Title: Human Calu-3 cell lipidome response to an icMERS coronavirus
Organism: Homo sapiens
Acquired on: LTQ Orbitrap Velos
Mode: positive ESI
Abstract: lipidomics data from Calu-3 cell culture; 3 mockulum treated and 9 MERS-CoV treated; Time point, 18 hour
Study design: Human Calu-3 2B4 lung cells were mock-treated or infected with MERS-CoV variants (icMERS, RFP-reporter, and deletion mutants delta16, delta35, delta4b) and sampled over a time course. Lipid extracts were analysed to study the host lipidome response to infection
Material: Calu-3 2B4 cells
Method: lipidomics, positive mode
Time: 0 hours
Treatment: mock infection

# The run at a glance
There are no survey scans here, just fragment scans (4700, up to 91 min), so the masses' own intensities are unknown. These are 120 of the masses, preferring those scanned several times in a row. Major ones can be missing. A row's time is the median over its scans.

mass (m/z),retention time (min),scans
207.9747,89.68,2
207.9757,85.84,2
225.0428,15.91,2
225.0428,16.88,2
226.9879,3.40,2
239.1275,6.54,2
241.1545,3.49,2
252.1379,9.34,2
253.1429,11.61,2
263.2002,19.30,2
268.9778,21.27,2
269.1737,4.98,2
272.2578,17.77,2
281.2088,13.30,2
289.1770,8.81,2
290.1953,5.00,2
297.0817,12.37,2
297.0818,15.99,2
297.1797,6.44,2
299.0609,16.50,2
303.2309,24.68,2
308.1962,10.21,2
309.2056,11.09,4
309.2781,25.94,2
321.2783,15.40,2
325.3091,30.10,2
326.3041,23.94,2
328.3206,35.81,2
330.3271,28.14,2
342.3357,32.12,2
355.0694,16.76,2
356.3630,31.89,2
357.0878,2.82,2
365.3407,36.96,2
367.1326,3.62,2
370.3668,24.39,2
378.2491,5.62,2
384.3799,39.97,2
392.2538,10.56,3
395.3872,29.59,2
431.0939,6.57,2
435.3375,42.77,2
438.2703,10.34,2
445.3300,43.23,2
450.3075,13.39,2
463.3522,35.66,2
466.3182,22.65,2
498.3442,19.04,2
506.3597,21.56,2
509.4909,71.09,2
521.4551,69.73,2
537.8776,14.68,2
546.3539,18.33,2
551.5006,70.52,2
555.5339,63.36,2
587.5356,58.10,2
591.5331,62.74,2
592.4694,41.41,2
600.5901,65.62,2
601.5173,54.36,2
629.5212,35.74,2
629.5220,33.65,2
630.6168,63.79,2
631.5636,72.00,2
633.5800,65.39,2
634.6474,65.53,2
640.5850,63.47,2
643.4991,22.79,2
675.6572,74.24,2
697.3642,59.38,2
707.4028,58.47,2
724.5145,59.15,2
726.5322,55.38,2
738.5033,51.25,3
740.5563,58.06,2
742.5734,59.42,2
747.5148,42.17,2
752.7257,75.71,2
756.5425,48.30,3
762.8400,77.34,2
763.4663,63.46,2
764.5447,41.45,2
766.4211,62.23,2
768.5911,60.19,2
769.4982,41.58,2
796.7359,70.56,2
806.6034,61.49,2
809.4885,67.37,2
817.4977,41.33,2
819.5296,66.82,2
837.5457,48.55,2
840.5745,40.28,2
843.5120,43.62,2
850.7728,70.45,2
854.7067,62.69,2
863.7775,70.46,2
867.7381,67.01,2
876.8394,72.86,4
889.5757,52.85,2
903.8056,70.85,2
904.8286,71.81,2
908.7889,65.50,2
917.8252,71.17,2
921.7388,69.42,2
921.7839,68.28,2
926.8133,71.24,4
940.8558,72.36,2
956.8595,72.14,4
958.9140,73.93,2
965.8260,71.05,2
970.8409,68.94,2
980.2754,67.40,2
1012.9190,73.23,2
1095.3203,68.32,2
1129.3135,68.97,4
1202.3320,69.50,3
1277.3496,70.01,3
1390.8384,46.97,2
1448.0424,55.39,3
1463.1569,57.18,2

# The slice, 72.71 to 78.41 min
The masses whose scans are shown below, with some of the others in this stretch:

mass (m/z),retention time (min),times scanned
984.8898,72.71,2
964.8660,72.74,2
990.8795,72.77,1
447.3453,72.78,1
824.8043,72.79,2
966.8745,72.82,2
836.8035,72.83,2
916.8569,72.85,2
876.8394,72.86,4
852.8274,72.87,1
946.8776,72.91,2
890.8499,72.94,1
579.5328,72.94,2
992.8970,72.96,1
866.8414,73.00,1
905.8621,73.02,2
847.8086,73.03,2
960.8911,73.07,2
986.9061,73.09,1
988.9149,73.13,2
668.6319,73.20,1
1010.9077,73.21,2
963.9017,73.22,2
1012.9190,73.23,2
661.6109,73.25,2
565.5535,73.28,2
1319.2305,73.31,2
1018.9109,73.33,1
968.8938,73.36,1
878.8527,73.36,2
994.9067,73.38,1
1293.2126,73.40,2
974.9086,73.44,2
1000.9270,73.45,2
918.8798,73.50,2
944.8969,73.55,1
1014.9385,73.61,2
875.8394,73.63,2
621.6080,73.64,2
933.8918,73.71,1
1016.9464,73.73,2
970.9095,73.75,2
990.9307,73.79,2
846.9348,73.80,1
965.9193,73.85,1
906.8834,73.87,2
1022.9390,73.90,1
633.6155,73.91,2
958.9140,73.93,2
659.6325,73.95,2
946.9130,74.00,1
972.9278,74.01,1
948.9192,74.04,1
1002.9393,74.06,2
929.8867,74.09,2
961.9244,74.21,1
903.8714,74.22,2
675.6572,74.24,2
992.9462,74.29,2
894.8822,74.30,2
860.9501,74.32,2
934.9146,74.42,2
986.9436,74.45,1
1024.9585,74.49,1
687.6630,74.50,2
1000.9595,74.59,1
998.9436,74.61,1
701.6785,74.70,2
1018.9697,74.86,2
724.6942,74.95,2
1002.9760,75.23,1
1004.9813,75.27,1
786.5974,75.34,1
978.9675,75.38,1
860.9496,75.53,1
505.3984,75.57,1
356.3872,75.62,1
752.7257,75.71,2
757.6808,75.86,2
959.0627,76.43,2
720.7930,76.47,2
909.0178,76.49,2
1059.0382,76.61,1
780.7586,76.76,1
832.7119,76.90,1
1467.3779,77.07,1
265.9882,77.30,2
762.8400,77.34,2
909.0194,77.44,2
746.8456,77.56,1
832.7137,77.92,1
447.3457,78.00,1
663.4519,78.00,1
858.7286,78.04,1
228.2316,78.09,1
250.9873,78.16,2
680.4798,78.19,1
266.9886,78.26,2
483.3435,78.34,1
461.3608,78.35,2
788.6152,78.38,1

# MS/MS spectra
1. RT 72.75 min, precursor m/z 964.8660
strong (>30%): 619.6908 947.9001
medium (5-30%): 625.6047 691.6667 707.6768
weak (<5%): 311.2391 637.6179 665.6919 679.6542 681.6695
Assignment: Tentative composition C63H114NO5+. A better scan would help confirm this.

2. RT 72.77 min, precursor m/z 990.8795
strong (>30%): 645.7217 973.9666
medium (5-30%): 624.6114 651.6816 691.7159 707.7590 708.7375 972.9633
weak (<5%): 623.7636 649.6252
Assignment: Tentative composition C65H116NO5+. A better scan would help confirm this.

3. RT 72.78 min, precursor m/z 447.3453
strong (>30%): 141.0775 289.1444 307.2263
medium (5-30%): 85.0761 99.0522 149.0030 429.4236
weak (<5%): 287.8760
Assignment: Tentative composition C28H47O4+. A better scan would help confirm this. Much of the strong signal is not assigned to this ion.

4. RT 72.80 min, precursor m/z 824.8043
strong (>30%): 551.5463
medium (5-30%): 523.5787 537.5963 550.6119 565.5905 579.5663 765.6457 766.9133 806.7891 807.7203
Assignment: Composition C52H106NO5+; not identified further.

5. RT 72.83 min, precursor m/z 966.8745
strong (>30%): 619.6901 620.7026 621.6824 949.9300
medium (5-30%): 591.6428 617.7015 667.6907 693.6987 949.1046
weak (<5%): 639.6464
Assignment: Tentative composition C63H114NO5+. The selected precursor is its M+2 isotope peak.

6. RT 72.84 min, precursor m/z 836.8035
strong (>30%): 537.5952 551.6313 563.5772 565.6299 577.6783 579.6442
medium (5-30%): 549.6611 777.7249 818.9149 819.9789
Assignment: Tentative composition C53H106NO5+.
Assigned peaks:
  537.5952: C37H77O+
  563.5772: C38H75O2+
  565.6299: C39H81O+
  579.6442: C40H83O+

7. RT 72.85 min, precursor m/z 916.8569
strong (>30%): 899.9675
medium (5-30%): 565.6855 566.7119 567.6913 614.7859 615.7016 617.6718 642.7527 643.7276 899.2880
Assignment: Tentative composition C59H112NO5+. The selected precursor is its M+2 isotope peak.

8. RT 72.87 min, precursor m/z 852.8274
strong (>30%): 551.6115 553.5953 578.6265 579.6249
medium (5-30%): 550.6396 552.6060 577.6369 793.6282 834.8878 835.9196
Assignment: Tentative composition C54H108NO5+. The selected precursor is its M+2 isotope peak.

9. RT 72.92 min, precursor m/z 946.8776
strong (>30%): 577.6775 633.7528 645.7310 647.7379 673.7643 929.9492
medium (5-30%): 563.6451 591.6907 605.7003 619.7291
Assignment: Tentative composition C60H116NO6+.

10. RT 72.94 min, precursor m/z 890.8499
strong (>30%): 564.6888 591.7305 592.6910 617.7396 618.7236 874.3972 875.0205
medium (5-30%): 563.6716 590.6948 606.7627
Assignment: Tentative composition C57H112NO5+. A better scan would help confirm this.

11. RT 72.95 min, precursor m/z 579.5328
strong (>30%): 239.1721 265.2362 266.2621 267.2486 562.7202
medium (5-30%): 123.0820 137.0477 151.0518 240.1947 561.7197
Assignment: Composition C37H71O4+; not identified further. A better scan would help confirm this.

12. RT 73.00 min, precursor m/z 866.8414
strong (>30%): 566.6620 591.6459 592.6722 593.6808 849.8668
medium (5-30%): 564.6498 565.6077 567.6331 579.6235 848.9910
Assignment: Tentative composition C55H110NO5+. The selected precursor is its M+2 isotope peak.

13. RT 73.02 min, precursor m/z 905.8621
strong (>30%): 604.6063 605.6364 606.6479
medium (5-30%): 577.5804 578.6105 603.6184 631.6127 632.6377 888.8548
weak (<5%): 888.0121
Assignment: Tentative composition C57H113N2O5+. A better scan would help confirm this.

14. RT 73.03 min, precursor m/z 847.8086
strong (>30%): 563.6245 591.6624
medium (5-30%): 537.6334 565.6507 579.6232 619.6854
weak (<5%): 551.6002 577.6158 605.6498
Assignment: Tentative composition C55H107O5+. A better scan would help confirm this.

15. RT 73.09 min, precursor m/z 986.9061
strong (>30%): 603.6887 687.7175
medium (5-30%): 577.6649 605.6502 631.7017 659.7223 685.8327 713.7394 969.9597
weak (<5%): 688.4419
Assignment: Composition C63H120NO6+; not identified further. A better scan would help confirm this.

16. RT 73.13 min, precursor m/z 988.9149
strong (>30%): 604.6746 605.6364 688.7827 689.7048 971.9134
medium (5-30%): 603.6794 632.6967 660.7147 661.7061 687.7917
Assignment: Tentative composition C63H120NO6+. The selected precursor is its M+2 isotope peak.

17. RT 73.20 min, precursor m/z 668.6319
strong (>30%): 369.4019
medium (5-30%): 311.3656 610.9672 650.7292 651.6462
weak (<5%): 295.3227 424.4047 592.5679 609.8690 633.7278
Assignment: Composition C45H82NO2+; not identified further. A better scan would help confirm this. Much of the strong signal is not assigned to this ion.

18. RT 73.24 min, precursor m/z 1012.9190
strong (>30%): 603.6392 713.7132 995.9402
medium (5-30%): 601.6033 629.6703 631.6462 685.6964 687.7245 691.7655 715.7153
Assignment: Composition C65H122NO6+; not identified further. A better scan would help confirm this.

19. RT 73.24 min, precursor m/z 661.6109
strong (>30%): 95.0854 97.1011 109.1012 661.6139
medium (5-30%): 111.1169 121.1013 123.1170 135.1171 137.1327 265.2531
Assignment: Tentative composition C43H81O4+.
Assigned peaks:
  95.0854: C7H11+
  97.1011: C7H13+
  109.1012: C8H13+
  111.1169: C8H15+
  121.1013: C9H13+
  123.1170: C9H15+
  135.1171: C10H15+
  137.1327: C10H17+
  265.2531: C18H33O+
  661.6139: C43H81O4+ (precursor)

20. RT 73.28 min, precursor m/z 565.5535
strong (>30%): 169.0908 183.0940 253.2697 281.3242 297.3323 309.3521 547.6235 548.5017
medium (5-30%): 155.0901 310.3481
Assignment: Formula: undetermined. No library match.

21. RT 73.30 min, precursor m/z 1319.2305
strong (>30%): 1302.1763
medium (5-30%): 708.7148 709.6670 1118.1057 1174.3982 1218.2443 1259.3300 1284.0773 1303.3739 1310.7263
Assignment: Tentative composition C90H160NO4+. This ion alone may not settle the call. Much of the strong signal is not assigned to this ion.

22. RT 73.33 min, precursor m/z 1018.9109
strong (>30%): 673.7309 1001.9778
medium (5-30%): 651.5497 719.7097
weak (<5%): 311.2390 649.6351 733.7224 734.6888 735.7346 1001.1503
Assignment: Tentative composition C67H120NO5+. A better scan would help confirm this.

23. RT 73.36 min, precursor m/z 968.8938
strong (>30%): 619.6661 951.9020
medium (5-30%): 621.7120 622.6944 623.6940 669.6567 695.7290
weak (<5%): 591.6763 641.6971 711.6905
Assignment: Tentative composition C63H118NO5+. A better scan would help confirm this.
Assigned peaks:
  641.6971: C46H89+
  669.6567: C46H85O2+
  695.7290: C46H95O3+
  951.9020: C63H117NO4+•

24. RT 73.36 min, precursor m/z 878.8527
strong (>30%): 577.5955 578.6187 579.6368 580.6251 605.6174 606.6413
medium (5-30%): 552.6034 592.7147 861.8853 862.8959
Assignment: Tentative composition C56H112NO5+. A better scan would help confirm this.

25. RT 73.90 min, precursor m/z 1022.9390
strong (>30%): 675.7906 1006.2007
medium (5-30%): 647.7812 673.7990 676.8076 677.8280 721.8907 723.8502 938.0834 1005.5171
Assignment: Tentative composition C67H122NO5+. The selected precursor is its M+2 isotope peak.

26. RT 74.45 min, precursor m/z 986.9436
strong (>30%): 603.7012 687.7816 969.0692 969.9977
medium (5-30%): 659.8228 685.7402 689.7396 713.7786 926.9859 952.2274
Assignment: Tentative composition C64H124NO5+. A better scan would help confirm this.

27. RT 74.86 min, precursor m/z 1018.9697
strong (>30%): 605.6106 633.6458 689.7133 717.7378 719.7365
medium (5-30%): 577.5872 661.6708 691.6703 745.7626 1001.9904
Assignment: Tentative composition C65H128NO6+. A better scan would help confirm this.

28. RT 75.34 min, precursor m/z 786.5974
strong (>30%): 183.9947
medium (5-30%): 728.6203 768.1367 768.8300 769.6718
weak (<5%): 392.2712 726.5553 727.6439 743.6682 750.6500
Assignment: Tentative composition C44H85NO8P+.

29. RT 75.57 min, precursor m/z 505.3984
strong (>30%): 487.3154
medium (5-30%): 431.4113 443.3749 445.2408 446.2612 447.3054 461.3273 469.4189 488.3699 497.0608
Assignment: Tentative composition C30H53N2O4+. A better scan would help confirm this. Much of the strong signal is not assigned to this ion.

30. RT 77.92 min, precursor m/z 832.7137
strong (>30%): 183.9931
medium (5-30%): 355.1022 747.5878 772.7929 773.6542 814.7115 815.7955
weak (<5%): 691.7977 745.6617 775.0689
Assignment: Tentative composition C48H99NO7P+.

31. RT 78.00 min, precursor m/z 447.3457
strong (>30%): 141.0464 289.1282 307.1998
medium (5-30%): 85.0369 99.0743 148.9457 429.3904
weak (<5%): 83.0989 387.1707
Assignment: Tentative composition C28H47O4+. A better scan would help confirm this. Much of the strong signal is not assigned to this ion.

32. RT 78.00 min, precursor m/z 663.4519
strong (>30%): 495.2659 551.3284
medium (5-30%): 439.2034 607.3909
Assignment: Tentatively Tris(2,4-di-tert-butylphenyl)phosphate, CC(C)(C)c1ccc(OP(=O)(Oc2ccc(C(C)(C)C)cc2C(C)(C)C)Oc2ccc(C(C)(C)C)cc2C(C)(C)C)c(C(C)(C)C)c1 (C42H63O4P, [M+H]+).
Chance of each structure for C42H63O4P [M+H]+:
  Tris(2,4-di-tert-butylphenyl)phosphate, CC(C)(C)c1ccc(OP(=O)(Oc2ccc(C(C)(C)C)cc2C(C)(C)C)Oc2ccc(C(C)(C)C)cc2C(C)(C)C)c(C(C)(C)C)c1 (0.54)
  tris(3,5-ditert-butylphenyl) phosphate, CC(C)(C)c1cc(OP(=O)(Oc2cc(C(C)(C)C)cc(C(C)(C)C)c2)Oc2cc(C(C)(C)C)cc(C(C)(C)C)c2)cc(C(C)(C)C)c1 (0.04)
  something else (0.42)
Assigned peaks:
  439.2034: C26H32O4P+
  495.2659: C30H40O4P+
  551.3284: C34H48O4P+
  607.3909: C38H56O4P+ (C4H8 lost)

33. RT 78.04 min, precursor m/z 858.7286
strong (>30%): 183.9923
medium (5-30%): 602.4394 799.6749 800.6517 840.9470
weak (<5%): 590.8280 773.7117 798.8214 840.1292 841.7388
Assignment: Tentative composition C50H101NO7P+. This ion alone may not settle the call.
Assigned peaks:
  183.9923: C7H5O4P+•
  800.6517: C46H91NO7P+ (C4H10 lost)

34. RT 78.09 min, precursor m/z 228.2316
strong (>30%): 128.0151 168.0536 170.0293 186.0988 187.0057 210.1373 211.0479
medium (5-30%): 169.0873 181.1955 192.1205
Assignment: Tentative composition C14H30NO+. Much of the strong signal is not assigned to this ion.

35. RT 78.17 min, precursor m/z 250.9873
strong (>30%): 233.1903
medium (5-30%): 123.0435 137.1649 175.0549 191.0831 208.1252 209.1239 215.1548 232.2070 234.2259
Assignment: Likely inorganic or metal-containing ion. A better scan would help confirm this.

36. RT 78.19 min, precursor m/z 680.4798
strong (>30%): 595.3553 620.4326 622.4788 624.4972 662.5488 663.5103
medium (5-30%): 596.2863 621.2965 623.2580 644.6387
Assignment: Tentative composition C42H67NO4P+. This ion alone may not settle the call.

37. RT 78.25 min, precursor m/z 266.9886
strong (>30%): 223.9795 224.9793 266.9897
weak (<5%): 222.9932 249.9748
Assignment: Likely inorganic or metal-containing ion.

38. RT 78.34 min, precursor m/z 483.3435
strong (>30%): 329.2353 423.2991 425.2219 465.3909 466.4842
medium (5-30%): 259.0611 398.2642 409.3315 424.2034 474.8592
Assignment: Tentative composition C29H48NaO4+. A better scan would help confirm this.

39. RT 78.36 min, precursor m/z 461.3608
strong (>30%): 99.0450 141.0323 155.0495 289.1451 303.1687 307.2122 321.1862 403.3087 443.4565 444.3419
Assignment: Tentative composition C29H49O4+. A better scan would help confirm this. Much of the strong signal is not assigned to this ion.

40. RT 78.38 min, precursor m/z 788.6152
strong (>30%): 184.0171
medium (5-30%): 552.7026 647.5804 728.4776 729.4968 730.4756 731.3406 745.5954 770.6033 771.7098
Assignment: Tentative composition C44H87NO8P+.

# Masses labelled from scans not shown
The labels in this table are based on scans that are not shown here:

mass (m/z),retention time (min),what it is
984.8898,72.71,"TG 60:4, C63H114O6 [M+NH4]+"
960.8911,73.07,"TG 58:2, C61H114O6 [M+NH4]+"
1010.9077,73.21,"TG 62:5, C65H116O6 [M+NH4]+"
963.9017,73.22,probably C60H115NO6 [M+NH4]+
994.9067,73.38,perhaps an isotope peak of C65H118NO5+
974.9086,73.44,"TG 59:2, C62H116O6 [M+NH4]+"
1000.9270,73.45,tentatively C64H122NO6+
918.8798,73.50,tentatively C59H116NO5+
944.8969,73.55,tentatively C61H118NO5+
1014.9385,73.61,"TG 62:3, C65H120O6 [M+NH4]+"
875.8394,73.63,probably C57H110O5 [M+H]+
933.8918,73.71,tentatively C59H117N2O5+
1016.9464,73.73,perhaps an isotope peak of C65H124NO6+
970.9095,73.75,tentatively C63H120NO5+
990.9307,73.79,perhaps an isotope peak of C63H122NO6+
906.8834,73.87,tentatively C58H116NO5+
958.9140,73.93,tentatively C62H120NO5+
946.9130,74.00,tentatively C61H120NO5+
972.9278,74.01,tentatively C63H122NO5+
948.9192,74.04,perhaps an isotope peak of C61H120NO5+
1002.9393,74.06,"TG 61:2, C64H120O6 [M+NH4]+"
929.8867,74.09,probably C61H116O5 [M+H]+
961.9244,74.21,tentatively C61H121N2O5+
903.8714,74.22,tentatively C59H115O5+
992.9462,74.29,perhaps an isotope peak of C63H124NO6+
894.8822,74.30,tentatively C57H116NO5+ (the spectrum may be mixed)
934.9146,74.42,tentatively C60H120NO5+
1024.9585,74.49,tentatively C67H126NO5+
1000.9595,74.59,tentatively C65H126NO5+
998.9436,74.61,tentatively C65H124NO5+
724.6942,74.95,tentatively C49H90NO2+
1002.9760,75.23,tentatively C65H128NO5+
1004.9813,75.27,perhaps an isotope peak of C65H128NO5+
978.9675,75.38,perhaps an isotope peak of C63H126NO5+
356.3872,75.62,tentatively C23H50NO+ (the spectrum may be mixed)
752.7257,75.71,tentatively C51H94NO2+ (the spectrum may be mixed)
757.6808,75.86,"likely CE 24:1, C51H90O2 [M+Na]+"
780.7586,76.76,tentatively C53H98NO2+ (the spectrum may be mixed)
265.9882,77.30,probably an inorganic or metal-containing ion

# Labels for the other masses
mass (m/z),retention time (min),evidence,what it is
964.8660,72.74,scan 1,tentatively C63H114NO5+
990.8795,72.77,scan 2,tentatively C65H116NO5+
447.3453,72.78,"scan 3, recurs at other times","tentatively C28H47O4+ (the spectrum may be mixed) (perhaps background, or a peak's tail)"
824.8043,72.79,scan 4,probably C52H106NO5+
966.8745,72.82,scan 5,perhaps an isotope peak of C63H114NO5+
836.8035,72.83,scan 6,tentatively C53H106NO5+
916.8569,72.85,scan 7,perhaps an isotope peak of C59H112NO5+
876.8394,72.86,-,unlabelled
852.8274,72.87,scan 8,perhaps an isotope peak of C54H108NO5+
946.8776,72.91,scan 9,tentatively C60H116NO6+
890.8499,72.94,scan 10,tentatively C57H112NO5+
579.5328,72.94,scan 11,probably C37H71O4+
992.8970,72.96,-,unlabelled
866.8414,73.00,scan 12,perhaps an isotope peak of C55H110NO5+
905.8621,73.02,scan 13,tentatively C57H113N2O5+
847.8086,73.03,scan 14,tentatively C55H107O5+
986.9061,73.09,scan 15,probably C63H120NO6+
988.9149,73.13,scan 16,perhaps an isotope peak of C63H120NO6+
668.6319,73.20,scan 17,probably C45H82NO2+ (the spectrum may be mixed)
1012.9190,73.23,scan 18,probably C65H122NO6+
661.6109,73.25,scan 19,tentatively C43H81O4+
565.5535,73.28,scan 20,unlabelled
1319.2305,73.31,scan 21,tentatively C90H160NO4+ (the spectrum may be mixed)
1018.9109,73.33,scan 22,tentatively C67H120NO5+
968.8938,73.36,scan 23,tentatively C63H118NO5+
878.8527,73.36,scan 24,tentatively C56H112NO5+
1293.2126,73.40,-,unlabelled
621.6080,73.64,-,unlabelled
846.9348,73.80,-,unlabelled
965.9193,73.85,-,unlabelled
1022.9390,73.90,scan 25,perhaps an isotope peak of C67H122NO5+
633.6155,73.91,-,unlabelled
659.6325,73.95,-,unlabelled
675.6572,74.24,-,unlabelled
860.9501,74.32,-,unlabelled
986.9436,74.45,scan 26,tentatively C64H124NO5+
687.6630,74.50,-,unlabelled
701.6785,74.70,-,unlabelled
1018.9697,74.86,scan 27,tentatively C65H128NO6+
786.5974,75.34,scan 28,tentatively C44H85NO8P+
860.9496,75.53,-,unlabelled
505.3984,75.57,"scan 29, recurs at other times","tentatively C30H53N2O4+ (the spectrum may be mixed) (perhaps background, or a peak's tail)"
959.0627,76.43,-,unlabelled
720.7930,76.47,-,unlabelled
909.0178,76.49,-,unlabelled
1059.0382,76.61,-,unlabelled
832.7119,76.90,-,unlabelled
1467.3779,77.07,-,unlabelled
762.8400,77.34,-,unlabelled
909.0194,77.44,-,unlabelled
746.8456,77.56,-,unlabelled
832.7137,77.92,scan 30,tentatively C48H99NO7P+
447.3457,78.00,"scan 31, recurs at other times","tentatively C28H47O4+ (the spectrum may be mixed) (perhaps background, or a peak's tail)"
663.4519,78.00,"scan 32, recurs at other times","tentatively Tris(2,4-di-tert-butylphenyl)phosphate, C42H63O4P [M+H]+, usually a lab contaminant (perhaps background, or a peak's tail)"
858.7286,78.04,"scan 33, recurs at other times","tentatively C50H101NO7P+ (perhaps background, or a peak's tail)"
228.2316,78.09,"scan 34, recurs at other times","tentatively C14H30NO+ (the spectrum may be mixed) (perhaps background, or a peak's tail)"
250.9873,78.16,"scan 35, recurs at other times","probably an inorganic or metal-containing ion (perhaps background, or a peak's tail)"
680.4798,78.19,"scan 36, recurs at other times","tentatively C42H67NO4P+ (perhaps background, or a peak's tail)"
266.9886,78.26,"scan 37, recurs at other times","probably an inorganic or metal-containing ion (perhaps background, or a peak's tail)"
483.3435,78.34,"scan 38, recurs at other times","tentatively C29H48NaO4+ (perhaps background, or a peak's tail)"
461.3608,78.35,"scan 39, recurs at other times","tentatively C29H49O4+ (the spectrum may be mixed) (perhaps background, or a peak's tail)"
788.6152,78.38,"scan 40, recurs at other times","tentatively C44H87NO8P+ (perhaps background, or a peak's tail)"